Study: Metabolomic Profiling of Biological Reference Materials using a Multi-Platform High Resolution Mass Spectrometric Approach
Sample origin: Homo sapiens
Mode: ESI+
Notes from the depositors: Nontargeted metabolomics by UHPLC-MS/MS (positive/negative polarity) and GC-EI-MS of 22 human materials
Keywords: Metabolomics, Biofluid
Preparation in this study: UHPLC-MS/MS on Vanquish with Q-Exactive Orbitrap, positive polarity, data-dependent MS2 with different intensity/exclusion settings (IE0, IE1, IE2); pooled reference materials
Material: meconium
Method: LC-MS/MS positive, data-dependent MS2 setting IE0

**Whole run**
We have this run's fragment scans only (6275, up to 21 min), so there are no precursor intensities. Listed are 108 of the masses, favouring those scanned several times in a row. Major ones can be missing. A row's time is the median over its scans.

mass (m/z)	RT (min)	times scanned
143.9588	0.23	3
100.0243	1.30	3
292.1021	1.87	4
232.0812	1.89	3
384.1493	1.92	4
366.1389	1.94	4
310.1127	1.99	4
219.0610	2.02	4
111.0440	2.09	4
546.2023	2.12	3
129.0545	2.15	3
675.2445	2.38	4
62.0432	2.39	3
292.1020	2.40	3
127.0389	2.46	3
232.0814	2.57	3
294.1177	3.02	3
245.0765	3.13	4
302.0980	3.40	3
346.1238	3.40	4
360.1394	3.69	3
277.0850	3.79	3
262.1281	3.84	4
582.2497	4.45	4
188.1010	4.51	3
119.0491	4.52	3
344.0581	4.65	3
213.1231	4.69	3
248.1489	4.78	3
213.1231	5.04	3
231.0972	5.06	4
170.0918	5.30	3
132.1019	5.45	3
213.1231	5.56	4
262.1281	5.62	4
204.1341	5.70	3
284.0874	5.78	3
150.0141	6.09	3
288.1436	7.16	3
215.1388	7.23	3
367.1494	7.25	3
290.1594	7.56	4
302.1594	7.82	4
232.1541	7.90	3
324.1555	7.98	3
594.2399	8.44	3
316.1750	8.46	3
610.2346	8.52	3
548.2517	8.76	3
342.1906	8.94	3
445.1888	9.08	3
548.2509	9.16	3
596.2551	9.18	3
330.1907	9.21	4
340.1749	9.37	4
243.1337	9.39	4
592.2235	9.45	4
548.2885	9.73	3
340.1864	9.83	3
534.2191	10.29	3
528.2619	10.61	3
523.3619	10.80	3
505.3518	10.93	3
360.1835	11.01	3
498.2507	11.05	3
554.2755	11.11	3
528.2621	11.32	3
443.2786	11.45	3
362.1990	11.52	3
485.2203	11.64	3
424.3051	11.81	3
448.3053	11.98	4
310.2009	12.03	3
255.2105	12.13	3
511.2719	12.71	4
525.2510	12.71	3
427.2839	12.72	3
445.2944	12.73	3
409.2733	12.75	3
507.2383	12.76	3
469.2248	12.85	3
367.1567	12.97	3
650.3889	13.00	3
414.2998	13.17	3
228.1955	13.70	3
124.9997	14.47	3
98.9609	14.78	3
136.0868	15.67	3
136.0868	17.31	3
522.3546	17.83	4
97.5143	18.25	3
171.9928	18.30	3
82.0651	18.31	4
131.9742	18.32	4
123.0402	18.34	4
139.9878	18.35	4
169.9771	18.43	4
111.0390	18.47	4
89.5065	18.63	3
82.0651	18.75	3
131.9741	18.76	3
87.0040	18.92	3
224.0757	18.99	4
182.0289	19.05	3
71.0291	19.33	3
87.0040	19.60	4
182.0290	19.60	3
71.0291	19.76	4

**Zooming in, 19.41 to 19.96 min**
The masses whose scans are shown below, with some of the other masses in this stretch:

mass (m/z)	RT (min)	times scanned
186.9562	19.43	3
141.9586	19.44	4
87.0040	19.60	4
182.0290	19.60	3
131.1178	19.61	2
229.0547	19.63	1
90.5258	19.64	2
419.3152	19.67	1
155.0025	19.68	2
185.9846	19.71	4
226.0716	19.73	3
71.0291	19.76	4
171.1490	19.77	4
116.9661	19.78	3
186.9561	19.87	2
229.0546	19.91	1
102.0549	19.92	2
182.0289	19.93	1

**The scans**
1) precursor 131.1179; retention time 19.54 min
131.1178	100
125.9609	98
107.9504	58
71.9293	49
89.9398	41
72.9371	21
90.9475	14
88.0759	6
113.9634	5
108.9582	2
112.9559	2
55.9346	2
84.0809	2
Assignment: Ion formula C6H15N2O+; adduct and structure open. Much of the strong signal is not assigned to this ion.

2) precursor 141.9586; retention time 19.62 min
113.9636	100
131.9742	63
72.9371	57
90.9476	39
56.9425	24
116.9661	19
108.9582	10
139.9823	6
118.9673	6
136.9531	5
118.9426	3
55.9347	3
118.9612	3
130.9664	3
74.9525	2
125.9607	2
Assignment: Reads as inorganic or metal-containing ion. (p = 0.80)

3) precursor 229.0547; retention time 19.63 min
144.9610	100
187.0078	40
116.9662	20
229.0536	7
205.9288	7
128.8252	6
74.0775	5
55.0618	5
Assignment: Losses from the precursor: C3H6 to 187.0078. Candidate ion formulas, none certain: C12H15Cl2+, score 0.16.

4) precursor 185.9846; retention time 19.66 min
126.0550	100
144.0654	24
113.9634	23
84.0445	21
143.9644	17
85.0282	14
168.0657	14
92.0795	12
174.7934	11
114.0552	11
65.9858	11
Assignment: Not annotated.

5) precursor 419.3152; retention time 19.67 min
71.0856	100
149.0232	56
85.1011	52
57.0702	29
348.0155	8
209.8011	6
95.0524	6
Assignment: Fragment formulas: 149.0232 C8H5O3+, 71.0856 C5H11+. C26H43O4+; most likely C26H42O4 as [M+H]+. No structure assigned. (p = 0.97) Class: Benzene and substituted derivatives.

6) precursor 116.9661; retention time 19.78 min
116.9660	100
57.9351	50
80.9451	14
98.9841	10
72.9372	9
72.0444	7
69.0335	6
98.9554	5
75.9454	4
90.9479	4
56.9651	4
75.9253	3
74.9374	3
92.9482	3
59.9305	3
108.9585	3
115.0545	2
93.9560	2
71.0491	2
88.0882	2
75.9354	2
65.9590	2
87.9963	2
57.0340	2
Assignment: Reads as inorganic or metal-containing ion. (p = 0.80)

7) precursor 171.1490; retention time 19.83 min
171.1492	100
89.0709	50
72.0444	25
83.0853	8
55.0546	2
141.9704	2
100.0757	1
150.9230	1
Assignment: Assigned ions: 89.0709 C3H9N2O+, 83.0853 C6H11+, 72.0444 C3H6NO+. C9H19N2O+; most likely C9H18N2O as [M+H]+. No structure assigned. (p = 0.90).
Possible structures for C9H18N2O [M+H]+ (probability): 3-Cyclohexyl-1,1-dimethylurea, CN(C)C(=O)NC1CCCCC1, p=0.28; none of these, p=0.72

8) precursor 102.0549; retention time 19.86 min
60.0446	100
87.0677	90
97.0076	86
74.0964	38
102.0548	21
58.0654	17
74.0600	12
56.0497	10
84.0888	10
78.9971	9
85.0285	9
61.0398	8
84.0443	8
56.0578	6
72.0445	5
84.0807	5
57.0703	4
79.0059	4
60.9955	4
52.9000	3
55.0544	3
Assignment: Losses from the precursor: CO to 74.0600, C2H2O to 60.0446, CO2 to 58.0654, CH2O2 to 56.0497. Fragment formulas: 74.0600 C3H8NO+, 60.0446 C2H6NO+, 58.0654 C3H8N+, 56.0497 C3H6N+. Ion formula C4H8NO2+; adduct and structure open.

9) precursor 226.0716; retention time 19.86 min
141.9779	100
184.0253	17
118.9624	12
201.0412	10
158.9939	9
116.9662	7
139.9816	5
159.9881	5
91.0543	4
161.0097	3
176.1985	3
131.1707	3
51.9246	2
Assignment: Losses from the precursor: C3H6 to 184.0253. Candidate ion formulas, none certain: C11H16NS2+, score 0.41.

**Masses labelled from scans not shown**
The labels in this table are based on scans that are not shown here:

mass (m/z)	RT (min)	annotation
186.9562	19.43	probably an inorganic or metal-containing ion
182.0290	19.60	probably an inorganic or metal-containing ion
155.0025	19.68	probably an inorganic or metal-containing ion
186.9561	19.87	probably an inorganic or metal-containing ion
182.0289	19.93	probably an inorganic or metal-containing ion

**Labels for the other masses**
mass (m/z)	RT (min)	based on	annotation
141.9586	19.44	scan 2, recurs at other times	probably an inorganic or metal-containing ion (perhaps background, or a peak's tail)
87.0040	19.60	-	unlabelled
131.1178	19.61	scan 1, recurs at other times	probably C6H15N2O+ (the spectrum may be mixed) (perhaps background, or a peak's tail)
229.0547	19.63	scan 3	unlabelled
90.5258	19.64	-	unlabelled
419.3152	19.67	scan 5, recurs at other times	probably C26H42O4 [M+H]+ (perhaps background, or a peak's tail)
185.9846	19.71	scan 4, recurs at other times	unlabelled (perhaps background, or a peak's tail)
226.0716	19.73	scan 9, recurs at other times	unlabelled (perhaps background, or a peak's tail)
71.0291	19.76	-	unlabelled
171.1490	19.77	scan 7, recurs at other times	probably C9H18N2O [M+H]+ (perhaps background, or a peak's tail)
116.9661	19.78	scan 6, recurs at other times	probably an inorganic or metal-containing ion (perhaps background, or a peak's tail)
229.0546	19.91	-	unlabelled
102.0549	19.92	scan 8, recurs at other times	probably C4H8NO2+ (perhaps background, or a peak's tail)